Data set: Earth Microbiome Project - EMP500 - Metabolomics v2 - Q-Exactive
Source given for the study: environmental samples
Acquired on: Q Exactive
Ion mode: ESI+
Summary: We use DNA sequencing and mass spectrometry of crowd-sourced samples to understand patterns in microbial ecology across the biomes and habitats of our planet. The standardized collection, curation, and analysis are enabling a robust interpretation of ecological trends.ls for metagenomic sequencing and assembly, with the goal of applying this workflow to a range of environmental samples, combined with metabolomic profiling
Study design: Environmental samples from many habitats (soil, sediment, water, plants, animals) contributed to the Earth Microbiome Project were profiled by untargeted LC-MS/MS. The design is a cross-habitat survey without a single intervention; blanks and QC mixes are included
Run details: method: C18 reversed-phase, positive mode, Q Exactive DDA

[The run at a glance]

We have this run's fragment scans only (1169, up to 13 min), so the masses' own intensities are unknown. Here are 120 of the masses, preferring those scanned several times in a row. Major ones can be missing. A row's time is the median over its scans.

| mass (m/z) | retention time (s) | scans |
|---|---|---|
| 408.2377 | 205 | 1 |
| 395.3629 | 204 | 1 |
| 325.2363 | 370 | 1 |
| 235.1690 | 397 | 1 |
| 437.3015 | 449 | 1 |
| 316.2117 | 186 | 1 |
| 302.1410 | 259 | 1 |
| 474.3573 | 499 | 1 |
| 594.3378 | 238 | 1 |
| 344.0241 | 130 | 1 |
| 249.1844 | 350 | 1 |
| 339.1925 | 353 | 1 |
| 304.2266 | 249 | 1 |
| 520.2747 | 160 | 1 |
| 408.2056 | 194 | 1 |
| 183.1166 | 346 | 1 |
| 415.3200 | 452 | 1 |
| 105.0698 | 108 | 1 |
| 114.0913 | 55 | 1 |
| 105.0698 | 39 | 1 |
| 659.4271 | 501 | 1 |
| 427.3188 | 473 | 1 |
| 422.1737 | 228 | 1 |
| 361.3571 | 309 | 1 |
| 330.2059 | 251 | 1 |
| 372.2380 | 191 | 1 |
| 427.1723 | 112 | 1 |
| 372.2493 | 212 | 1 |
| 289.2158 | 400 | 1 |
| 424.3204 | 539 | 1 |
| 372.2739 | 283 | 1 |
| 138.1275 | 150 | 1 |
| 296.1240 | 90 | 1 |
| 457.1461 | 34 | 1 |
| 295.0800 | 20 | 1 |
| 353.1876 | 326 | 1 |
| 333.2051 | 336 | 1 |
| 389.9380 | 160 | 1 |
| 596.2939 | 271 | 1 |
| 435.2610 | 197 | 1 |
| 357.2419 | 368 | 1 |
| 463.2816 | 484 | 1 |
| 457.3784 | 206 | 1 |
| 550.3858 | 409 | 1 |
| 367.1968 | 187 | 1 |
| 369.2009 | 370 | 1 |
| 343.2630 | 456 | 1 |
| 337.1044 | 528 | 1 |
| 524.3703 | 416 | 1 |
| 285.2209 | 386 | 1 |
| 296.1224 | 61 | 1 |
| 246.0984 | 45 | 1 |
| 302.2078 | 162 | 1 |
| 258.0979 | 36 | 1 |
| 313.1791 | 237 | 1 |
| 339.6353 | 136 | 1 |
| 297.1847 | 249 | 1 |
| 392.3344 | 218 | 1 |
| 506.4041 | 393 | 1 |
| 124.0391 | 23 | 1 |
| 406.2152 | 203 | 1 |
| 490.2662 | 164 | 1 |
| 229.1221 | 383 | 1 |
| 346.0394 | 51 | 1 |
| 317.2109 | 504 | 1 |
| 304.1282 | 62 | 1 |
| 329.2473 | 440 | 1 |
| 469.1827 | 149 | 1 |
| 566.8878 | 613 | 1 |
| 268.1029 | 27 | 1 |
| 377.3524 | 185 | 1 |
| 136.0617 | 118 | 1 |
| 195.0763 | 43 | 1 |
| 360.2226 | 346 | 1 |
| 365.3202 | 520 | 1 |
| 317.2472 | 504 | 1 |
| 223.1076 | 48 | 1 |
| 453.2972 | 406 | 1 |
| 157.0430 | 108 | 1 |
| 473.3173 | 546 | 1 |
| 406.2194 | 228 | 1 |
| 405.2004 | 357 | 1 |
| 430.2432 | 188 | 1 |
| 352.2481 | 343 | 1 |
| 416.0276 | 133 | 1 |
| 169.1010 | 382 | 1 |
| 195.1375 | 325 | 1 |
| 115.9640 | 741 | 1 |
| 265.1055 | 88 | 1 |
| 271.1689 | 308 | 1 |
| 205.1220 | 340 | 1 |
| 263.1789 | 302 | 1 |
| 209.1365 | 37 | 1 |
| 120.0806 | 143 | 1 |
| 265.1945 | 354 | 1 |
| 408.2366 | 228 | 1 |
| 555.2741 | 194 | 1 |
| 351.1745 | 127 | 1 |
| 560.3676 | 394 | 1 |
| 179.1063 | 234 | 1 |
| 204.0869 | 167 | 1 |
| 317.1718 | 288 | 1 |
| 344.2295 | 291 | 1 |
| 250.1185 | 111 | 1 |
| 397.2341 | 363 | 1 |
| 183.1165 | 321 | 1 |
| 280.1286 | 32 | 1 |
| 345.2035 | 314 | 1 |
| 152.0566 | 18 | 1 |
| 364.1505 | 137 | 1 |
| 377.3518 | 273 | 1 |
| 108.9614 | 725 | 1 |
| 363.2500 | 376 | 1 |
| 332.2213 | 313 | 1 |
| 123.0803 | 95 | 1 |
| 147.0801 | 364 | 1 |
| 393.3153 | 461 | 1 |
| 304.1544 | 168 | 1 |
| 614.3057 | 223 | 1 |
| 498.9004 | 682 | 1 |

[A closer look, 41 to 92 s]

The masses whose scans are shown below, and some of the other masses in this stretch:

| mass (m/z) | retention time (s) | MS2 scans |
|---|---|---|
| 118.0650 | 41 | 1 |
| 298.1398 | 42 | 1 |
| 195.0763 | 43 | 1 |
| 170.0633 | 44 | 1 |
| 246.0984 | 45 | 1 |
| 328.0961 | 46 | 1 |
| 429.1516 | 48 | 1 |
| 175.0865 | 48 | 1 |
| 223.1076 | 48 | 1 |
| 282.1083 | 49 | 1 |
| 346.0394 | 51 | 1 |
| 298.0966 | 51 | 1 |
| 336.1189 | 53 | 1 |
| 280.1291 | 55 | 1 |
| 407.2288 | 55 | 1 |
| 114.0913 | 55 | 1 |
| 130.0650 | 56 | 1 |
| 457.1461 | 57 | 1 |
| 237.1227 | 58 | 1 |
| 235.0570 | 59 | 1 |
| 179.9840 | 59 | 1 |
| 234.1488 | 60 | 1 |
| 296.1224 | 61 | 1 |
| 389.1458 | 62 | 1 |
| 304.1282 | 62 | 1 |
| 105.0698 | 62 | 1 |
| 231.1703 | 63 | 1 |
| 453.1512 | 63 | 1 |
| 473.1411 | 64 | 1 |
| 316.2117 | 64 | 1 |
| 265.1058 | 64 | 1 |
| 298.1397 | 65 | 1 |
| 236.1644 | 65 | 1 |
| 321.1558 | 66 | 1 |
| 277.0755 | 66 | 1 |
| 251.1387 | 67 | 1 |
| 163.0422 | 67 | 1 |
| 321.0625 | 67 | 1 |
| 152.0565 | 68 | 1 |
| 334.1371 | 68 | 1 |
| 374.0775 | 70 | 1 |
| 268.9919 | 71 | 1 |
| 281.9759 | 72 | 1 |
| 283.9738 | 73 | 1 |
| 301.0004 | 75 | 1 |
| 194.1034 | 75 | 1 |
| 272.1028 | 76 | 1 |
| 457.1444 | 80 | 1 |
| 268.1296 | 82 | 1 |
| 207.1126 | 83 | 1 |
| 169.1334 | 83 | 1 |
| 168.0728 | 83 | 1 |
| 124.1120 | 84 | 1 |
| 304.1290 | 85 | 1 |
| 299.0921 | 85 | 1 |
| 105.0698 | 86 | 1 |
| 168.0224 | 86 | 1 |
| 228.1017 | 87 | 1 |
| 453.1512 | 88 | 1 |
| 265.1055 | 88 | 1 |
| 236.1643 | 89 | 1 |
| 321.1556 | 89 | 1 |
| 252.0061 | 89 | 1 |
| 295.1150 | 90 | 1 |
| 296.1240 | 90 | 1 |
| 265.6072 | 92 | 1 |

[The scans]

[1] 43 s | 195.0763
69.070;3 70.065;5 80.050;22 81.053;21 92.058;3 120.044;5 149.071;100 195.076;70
C9H11N2O3+; most likely C9H10N2O3 as [M+H]+. No structure assigned. Confidence 0.78.
Structure candidates for C9H10N2O3 [M+H]+, most likely first:
- 2-(pyridine-3-carbonylamino)propanoic acid, CC(NC(=O)c1cccnc1)C(=O)O: 0.12
- 2-[(6-methylpyridine-3-carbonyl)amino]acetic acid, Cc1ccc(C(=O)NCC(=O)O)cn1 (in silico): 0.05
- other: 0.83
Peak assignments:
- 70.065: C4H8N+ (loss of C5H3NO3)
- 80.050: C5H6N+ (loss of C4H5NO3)
- 120.044: C7H6NO+ (loss of C2H5NO2)
- 149.071: C8H9N2O+ (loss of CH2O2)
- 195.076: precursor

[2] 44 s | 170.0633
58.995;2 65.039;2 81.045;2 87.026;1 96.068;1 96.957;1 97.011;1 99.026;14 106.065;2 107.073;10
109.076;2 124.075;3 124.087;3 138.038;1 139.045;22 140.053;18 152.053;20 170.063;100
Ion formula C8H12NOS+; adduct and structure open. Confidence 1.00.
Peak assignments:
- 58.995: C2H3S+ (loss of C6H9NO)
- 65.039: C5H5+ (loss of C3H7NOS)
- 97.011: C5H5S+ (loss of C3H7NO)
- 99.026: C5H7S+ (loss of C3H5NO)
- 106.065: C7H8N+ (loss of CH4OS)
- 107.073: C7H9N+•
- 124.075: C7H10NO+ (loss of CH2S)
- 138.038: C7H8NS+ (loss of CH4O)
- 139.045: C7H9NS+•
- 140.053: C7H10NS+ (loss of CH2O)
- 152.053: C8H10NS+ (loss of H2O)
- 170.063: precursor

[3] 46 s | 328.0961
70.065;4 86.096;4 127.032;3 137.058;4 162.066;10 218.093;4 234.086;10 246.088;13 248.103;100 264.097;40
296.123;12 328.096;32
Ranked ion formulas (unconfirmed): C13H18N3O5S+, score 0.79. Top candidate: [M+H]+ of C13H17N3O5S. If C13H18N3O5S+: peaks explained: 296.123 C13H18N3O5+, 264.097 C12H14N3O4+, 248.103 C12H14N3O3+, 246.088 C12H12N3O3+, 218.093 C11H12N3O2+, 162.066 C8H8N3O+, 70.065 C4H8N+. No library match.

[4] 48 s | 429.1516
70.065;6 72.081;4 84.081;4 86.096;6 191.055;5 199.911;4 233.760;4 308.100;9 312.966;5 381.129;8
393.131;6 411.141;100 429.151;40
Mass differences fit H2O to 411.141. Small ions: 86.096 C5H12N+, 70.065 C4H8N+. No formula scored well. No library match.

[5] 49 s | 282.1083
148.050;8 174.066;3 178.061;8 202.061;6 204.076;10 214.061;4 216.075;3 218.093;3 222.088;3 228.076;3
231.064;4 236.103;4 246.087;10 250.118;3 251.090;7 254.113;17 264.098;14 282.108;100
C12H16N3O5+; most likely C12H15N3O5 as [M+H]+. No structure assigned. Confidence 0.95.
Structure candidates for C12H15N3O5 [M+H]+, most likely first:
- COC1C(c2coc3c(N)ncnc23)OC(CO)C1O: 0.17
- CC1(O)C(c2coc3c(N)ncnc23)OC(CO)C1O: 0.09
- COC1C(c2nc(N)c3occc3n2)OC(CO)C1O: 0.03
- other: 0.71
Peak assignments:
- 148.050: C7H6N3O+ (loss of C5H10O4)
- 174.066: C9H8N3O+ (loss of C3H8O4)
- 178.061: C8H8N3O2+ (loss of C4H8O3)
- 202.061: C10H8N3O2+
- 204.076: C10H10N3O2+ (loss of C2H6O3)
- 214.061: C11H8N3O2+
- 218.093: C11H12N3O2+ (loss of CH2O2 + H2O)
- 222.088: C10H12N3O3+ (loss of C2H4O2)
- 228.076: C12H10N3O2+ (loss of 3 H2O)
- 231.064: C11H9N3O3+•
- 236.103: C11H14N3O3+ (loss of CH2O2)
- 246.087: C12H12N3O3+ (loss of 2 H2O)
- 251.090: C11H13N3O4+•
- 254.113: C11H16N3O4+ (loss of CO)
- 264.098: C12H14N3O4+ (loss of H2O)
- 282.108: precursor

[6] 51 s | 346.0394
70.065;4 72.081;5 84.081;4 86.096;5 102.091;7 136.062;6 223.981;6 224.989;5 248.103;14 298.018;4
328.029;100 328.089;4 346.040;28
Mass differences fit H2O to 328.029. Small ions: 136.062 C5H6N5+, 102.091 C5H12NO+, 86.096 C5H12N+, 72.081 C4H10N+. No formula scored well. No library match.

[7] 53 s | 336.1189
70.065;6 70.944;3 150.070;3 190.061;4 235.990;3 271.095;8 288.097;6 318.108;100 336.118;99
Formula C15H17N3O6 ([M+H]+), rings plus double bonds: 9. No structure assigned.
Peak assignments:
- 70.065: C4H8N+
- 190.061: C9H8N3O2+ (loss of C6H10O4)
- 288.097: C14H14N3O4+ (loss of CH4O2)
- 318.108: C15H16N3O5+ (loss of H2O)
- 336.118: precursor

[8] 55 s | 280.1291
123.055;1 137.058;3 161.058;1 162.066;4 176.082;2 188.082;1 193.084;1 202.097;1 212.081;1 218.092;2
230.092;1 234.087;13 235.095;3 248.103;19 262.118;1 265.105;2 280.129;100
Ion formula C13H18N3O4+; adduct and structure open. Confidence 0.95.
Peak assignments:
- 137.058: C6H7N3O+•
- 162.066: C8H8N3O+ (loss of C5H10O3)
- 176.082: C9H10N3O+ (loss of C4H8O3)
- 188.082: C10H10N3O+ (loss of C3H8O3)
- 218.092: C11H12N3O2+ (loss of C2H6O2)
- 234.087: C11H12N3O3+ (loss of C2H6O)
- 235.095: C11H13N3O3+•
- 248.103: C12H14N3O3+ (loss of CH4O)
- 262.118: C13H16N3O3+ (loss of H2O)
- 265.105: C12H15N3O4+•
- 280.129: precursor

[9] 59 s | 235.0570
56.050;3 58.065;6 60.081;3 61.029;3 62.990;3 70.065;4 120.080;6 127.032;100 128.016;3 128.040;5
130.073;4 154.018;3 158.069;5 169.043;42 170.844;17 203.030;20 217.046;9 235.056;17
Mass differences fit CH4O to 203.030. Ranked ion formulas (unconfirmed): C8H15N2O2S2+, score 0.68. Top candidate: [M+H]+ of C8H14N2O2S2. If C8H15N2O2S2+: peaks explained: 217.046 C8H13N2OS2+, 203.030 C7H11N2OS2+, 169.043 C7H9N2OS+, 127.032 C5H7N2S+, 120.080 C8H10N+, 70.065 C4H8N+, 58.065 C3H8N+. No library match.

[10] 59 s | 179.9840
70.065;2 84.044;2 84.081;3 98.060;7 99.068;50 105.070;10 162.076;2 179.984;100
No formula scored well. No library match.

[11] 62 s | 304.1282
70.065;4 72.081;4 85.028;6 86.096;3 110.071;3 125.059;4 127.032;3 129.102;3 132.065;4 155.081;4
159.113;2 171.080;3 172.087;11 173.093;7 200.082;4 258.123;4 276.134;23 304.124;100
Mass differences fit CO to 276.134, CH2O2 to 258.123, C5H8O4 to 172.087. Small ions: 172.087 C10H10N3+, 159.113 C7H15N2O2+, 132.065 C5H10NO3+, 129.102 C6H13N2O+, 125.059 C7H9O2+, 110.071 C5H8N3+, 86.096 C5H12N+, 85.028 C4H5O2+, 72.081 C4H10N+, 70.065 C4H8N+. Commonly read as 70.065 (proline immonium), though other structures fit. No formula scored well. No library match.

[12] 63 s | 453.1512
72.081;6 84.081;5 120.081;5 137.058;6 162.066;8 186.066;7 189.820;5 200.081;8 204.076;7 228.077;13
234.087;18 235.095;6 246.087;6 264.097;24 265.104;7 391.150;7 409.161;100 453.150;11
Mass differences fit CO2 to 409.161. Small ions: 72.081 C4H10N+. No formula scored well. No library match.

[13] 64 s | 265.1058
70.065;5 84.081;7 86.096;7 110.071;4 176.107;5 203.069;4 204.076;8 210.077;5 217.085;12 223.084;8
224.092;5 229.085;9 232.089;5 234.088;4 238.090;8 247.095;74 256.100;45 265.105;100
Ion formula probably C13H14N4NaO+. This ion alone may not settle the call. Confidence 0.76.
Peak assignments:
- 70.065: C4H8N+ (loss of C9H6N3NaO)
- 84.081: C5H10N+ (loss of C8H4N3NaO)
- 110.071: C5H8N3+ (loss of C8H6NNaO)
- 176.107: C11H14NO+ (loss of C2N3Na)
- 223.084: C12H12N2NaO+ (loss of CH2N2)
- 247.095: C13H12N4Na+ (loss of H2O)
- 265.105: precursor

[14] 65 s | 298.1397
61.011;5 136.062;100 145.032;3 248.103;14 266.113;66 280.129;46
Mass differences fit H2O to 280.129, CH4O to 266.113. Small ions: 136.062 C5H6N5+. Commonly read as 136.062 (protonated adenine), though other structures fit. No formula scored well. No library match.

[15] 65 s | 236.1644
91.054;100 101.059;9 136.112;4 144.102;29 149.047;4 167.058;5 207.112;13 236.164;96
C14H22NO2+; most likely C14H22NO2 as [M]+. No structure assigned. Confidence 0.71.
Structure candidates for C14H22NO2 [M]+, most likely first:
- C[N+](C)(CCCCC(=O)O)Cc1ccccc1 (in silico): 0.17
- other: 0.83
Peak assignments:
- 91.054: C7H7+ (loss of C7H15NO2)
- 101.059: C5H9O2+ (loss of C9H13N)
- 136.112: C9H14N+ (loss of C5H8O2)
- 144.102: C7H14NO2+ (loss of C7H8)
- 236.164: precursor

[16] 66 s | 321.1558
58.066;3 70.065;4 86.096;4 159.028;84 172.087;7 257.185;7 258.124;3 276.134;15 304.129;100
Level 4: C15H20N4O4 | [M+H]+.
Peak assignments:
- 70.065: C4H8N+
- 159.028: C4H5N3O4+•
- 172.087: C10H10N3+ (loss of C5H11NO4)
- 276.134: C14H18N3O3+ (loss of CH3NO)
- 304.129: C15H18N3O4+ (loss of NH3)

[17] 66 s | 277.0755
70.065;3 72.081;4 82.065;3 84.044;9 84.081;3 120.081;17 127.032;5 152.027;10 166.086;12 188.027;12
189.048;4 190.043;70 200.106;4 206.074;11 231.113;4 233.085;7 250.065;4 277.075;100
C12H13N4O2S+; most likely C12H12N4O2S as [M+H]+. No structure assigned. Confidence 0.81.
Structure candidates for C12H12N4O2S [M+H]+, most likely first:
- O=C1OCC2CN(c3ncnc4sccc34)CCN12: 0.40
- other: 0.60
Peak assignments:
- 70.065: C4H8N+
- 82.065: C5H8N+ (loss of C7H5N3O2S)
- 84.044: C4H6NO+ (loss of C8H7N3OS)
- 120.081: C8H10N+ (loss of C4H3N3O2S)
- 127.032: C5H7N2S+ (loss of C7H6N2O2)
- 152.027: C6H6N3S+ (loss of C6H7NO2)
- 188.027: C9H6N3S+ (loss of C3H7NO2)
- 189.048: C10H9N2S+ (loss of C2H4N2O2)
- 190.043: C9H8N3S+ (loss of C3H5NO2)
- 206.074: C10H12N3S+ (loss of C2HNO2)
- 233.085: C11H13N4S+ (loss of CO2)
- 277.075: precursor

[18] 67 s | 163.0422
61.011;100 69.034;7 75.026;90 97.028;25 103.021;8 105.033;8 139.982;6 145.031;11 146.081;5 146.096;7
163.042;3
Ion formula C6H11O3S+; adduct and structure open. Confidence 1.00.
Peak assignments:
- 61.011: C2H5S+ (loss of C4H6O3)
- 69.034: C4H5O+ (loss of C2H6O2S)
- 75.026: C3H7S+ (loss of C3H4O3)
- 97.028: C5H5O2+
- 103.021: C4H7OS+ (loss of C2H4O2)
- 145.031: C6H9O2S+ (loss of H2O)
- 163.042: precursor

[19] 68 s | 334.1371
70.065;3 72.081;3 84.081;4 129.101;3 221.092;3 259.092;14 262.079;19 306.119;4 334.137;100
Ion formula probably C14H21N3NaO5+. Confidence 0.65.
Peak assignments:
- 70.065: C4H8N+
- 72.081: C4H10N+
- 84.081: C5H10N+
- 129.101: C6H13N2O+
- 221.092: C11H13N2O3+ (loss of C3H8NNaO2)
- 259.092: C11H14N3NaO3+•
- 262.079: C10H13N3NaO4+ (loss of C4H8O)
- 306.119: C13H19N2NaO5+•
- 334.137: precursor

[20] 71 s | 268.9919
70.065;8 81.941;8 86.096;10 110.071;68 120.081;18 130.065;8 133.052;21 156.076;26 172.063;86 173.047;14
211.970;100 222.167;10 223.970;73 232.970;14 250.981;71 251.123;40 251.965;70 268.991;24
Ion formula probably C10H10BrN2O2+. Confidence 0.90.
Peak assignments:
- 70.065: C4H8N+ (loss of C6H2BrNO2)
- 120.081: C8H10N+ (loss of C2BrNO2)
- 130.065: C9H8N+ (loss of CH2BrNO2)
- 133.052: C8H7NO+•
- 172.063: C10H8N2O+•
- 173.047: C10H7NO2+•
- 211.970: C8H7BrNO+ (loss of C2H3NO)
- 223.970: C9H7BrNO+ (loss of CH3NO)
- 232.970: C10H6BrN2+ (loss of 2 H2O)
- 250.981: C10H8BrN2O+ (loss of H2O)
- 251.965: C10H7BrNO2+ (loss of NH3)
- 268.991: precursor

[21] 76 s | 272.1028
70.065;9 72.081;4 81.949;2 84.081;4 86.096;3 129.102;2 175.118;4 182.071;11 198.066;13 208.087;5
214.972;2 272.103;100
Ion formula probably C14H14N3O3+. This ion alone may not settle the call. Confidence 0.61.
Peak assignments:
- 70.065: C4H8N+
- 182.071: C11H8N3+ (loss of C3H6O3)
- 198.066: C11H8N3O+ (loss of C3H6O2)
- 208.087: C13H10N3+ (loss of CH2O2 + H2O)
- 272.103: precursor

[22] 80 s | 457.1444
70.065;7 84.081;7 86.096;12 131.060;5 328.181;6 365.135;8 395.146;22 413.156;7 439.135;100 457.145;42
Formula C19H24N2O11 ([M+H]+), rings plus double bonds: 9. No structure assigned.
Peak assignments:
- 70.065: C4H8N+
- 84.081: C5H10N+
- 86.096: C5H12N+
- 131.060: C8H7N2+
- 395.146: C18H23N2O8+ (loss of CH2O3)
- 413.156: C18H25N2O9+ (loss of CO2)
- 439.135: C19H23N2O10+ (loss of H2O)
- 457.145: precursor

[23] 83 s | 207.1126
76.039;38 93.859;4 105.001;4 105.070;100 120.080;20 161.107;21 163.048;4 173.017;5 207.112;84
C11H15N2O2+; most likely C11H14N2O2 as [M+H]+. No structure assigned. Confidence 0.93. Likely class: Carboxylic acids and derivatives.
Structure candidates for C11H14N2O2 [M+H]+, most likely first:
- O=C(O)CN=CNCCc1ccccc1 (in silico): 0.07
- 2-(2-phenylethylhydrazinylidene)propanoic acid, CC(=NNCCc1ccccc1)C(=O)O: 0.03
- other: 0.90
Peak assignments:
- 76.039: C2H6NO2+ (loss of C9H9N)
- 105.070: C8H9+ (loss of C3H6N2O2)
- 120.080: C8H10N+ (loss of C3H5NO2)
- 161.107: C10H13N2+ (loss of CH2O2)
- 207.112: precursor

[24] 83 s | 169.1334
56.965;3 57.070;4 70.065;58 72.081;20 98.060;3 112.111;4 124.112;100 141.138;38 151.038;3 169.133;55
Ion formula C9H17N2O+; adduct and structure open. Confidence 1.00.
Peak assignments:
- 70.065: C4H8N+ (loss of C5H9NO)
- 72.081: C4H10N+ (loss of C5H7NO)
- 124.112: C8H14N+ (loss of CH3NO)
- 141.138: C8H17N2+ (loss of CO)
- 169.133: precursor

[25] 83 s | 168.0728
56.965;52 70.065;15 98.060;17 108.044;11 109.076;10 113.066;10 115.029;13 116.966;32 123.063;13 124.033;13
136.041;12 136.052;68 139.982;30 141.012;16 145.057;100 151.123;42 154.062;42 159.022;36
Small ions: 98.060 C5H8NO+, 70.065 C4H8N+. Commonly read as 70.065 (proline immonium), though other structures fit. No formula scored well. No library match.

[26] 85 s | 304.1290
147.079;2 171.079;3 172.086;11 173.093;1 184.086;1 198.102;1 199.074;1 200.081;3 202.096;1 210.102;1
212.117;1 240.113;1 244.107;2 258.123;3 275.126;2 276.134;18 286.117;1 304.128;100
Ion formula C15H18N3O4+; adduct and structure open. Confidence 0.99.
Peak assignments:
- 147.079: C8H9N3+•
- 171.079: C10H9N3+•
- 172.086: C10H10N3+ (loss of C5H8O4)
- 184.086: C11H10N3+ (loss of C4H8O4)
- 198.102: C12H12N3+ (loss of C3H6O4)
- 200.081: C11H10N3O+ (loss of C4H8O3)
- 202.096: C11H12N3O+ (loss of C4H6O3)
- 212.117: C13H14N3+ (loss of C2H4O4)
- 240.113: C14H14N3O+ (loss of CH2O2 + H2O)
- 244.107: C13H14N3O2+ (loss of C2H4O2)
- 258.123: C14H16N3O2+ (loss of CH2O2)
- 275.126: C14H17N3O3+•
- 276.134: C14H18N3O3+ (loss of CO)
- 304.128: precursor

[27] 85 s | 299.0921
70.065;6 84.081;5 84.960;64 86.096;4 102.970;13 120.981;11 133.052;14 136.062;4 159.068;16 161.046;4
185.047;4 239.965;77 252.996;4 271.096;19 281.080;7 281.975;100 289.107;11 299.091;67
Mass differences fit CO to 271.096. Small ions: 70.065 C4H8N+. No formula scored well. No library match.

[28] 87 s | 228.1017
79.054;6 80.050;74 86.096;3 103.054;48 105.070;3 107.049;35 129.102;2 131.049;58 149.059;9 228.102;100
Ion formula C14H14NO2+; adduct and structure open. Confidence 1.00.
Peak assignments:
- 79.054: C6H7+ (loss of C8H7NO2)
- 80.050: C5H6N+ (loss of C9H8O2)
- 103.054: C8H7+ (loss of C6H7NO2)
- 105.070: C8H9+ (loss of C6H5NO2)
- 107.049: C7H7O+ (loss of C7H7NO)
- 131.049: C9H7O+ (loss of C5H7NO)
- 149.059: C9H9O2+ (loss of C5H5N)
- 228.102: precursor

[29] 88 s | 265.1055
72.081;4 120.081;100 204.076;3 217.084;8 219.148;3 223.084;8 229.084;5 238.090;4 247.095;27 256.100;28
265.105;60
Ion formula C13H14N4NaO+; adduct and structure open. This ion alone may not settle the call. Confidence 0.90.
Peak assignments:
- 120.081: C8H10N+ (loss of C5H4N3NaO)
- 223.084: C12H12N2NaO+ (loss of CH2N2)
- 247.095: C13H12N4Na+ (loss of H2O)
- 265.105: precursor

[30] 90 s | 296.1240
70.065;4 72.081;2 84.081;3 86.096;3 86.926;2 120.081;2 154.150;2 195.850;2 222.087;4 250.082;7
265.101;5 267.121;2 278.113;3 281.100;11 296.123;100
Ion formula probably C13H18N3O5+. A better scan would help confirm this. Confidence 0.75.
Peak assignments:
- 70.065: C4H8N+
- 72.081: C4H10N+
- 84.081: C5H10N+
- 86.096: C5H12N+
- 120.081: C8H10N+ (loss of C5H8N2O5)
- 222.087: C10H12N3O3+ (loss of C3H6O2)
- 250.082: C11H12N3O4+ (loss of C2H6O)
- 267.121: C12H17N3O4+•
- 278.113: C13H16N3O4+ (loss of H2O)
- 281.100: C12H15N3O5+•
- 296.123: precursor

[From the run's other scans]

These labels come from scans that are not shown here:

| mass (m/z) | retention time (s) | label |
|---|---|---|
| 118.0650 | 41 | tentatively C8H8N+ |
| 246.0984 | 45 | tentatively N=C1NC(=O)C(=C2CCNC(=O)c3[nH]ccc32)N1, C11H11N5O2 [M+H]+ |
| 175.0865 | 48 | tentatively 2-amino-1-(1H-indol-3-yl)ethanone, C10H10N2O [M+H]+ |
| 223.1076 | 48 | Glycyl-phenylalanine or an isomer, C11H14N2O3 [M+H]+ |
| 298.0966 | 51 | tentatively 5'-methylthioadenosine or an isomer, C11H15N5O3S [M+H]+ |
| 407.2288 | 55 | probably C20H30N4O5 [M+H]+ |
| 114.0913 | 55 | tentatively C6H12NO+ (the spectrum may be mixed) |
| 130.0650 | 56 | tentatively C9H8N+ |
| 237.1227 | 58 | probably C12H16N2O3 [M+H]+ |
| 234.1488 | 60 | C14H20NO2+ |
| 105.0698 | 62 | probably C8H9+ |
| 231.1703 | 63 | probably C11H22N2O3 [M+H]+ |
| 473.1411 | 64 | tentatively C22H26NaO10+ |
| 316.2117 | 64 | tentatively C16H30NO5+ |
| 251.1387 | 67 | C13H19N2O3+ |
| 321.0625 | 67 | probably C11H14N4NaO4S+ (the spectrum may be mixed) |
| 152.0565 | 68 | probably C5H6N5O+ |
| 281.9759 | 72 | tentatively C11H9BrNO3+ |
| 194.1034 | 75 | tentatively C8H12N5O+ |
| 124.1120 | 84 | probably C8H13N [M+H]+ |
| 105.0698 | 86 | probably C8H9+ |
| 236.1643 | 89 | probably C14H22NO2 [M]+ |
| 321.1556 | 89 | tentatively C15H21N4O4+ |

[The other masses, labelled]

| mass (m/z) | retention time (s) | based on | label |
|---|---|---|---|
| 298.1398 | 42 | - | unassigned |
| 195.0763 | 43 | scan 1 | probably C9H10N2O3 [M+H]+ |
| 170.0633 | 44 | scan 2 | C8H12NOS+ |
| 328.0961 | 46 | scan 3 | unassigned |
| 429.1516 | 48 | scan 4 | unassigned |
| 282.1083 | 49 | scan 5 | probably C12H15N3O5 [M+H]+ |
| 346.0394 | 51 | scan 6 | unassigned |
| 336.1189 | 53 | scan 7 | probably C15H17N3O6 [M+H]+ |
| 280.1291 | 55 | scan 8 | C13H18N3O4+ |
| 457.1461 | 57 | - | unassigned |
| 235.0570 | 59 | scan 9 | unassigned |
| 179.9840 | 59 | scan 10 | unassigned |
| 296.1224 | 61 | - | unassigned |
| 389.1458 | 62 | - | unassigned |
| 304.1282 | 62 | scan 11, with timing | probably [M+H-NH3]+ of the molecule that gives 321.1558 (C15H20N4O4) |
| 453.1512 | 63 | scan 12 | unassigned |
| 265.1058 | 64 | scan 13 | tentatively C13H14N4NaO+ |
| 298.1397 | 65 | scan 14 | unassigned |
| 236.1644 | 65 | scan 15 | probably C14H22NO2 [M]+ |
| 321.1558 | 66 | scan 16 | probably C15H20N4O4 [M+H]+ |
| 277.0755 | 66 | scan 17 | probably C12H12N4O2S [M+H]+ |
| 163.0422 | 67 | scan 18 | C6H11O3S+ |
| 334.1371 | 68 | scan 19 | tentatively C14H21N3NaO5+ |
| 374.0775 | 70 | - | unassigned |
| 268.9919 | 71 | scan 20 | tentatively C10H10BrN2O2+ |
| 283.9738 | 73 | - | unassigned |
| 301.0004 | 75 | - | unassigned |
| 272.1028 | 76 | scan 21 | tentatively C14H14N3O3+ |
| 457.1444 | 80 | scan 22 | probably C19H24N2O11 [M+H]+ |
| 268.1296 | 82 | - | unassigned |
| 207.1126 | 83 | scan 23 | probably C11H14N2O2 [M+H]+ |
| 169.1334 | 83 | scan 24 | C9H17N2O+ |
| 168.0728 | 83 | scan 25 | unassigned |
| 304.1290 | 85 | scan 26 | C15H18N3O4+ |
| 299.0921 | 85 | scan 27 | unassigned |
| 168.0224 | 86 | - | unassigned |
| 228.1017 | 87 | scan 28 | C14H14NO2+ |
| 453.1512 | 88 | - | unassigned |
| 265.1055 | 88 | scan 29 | probably C13H14N4NaO+ |
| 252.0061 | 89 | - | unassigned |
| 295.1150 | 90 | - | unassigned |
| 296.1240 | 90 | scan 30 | tentatively C13H18N3O5+ |
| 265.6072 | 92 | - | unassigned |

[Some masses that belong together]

- At 66 s, 2 masses probably come from one molecule, C15H20N4O4: 321.1558 [M+H]+ and 304.1282 [M+H-NH3]+.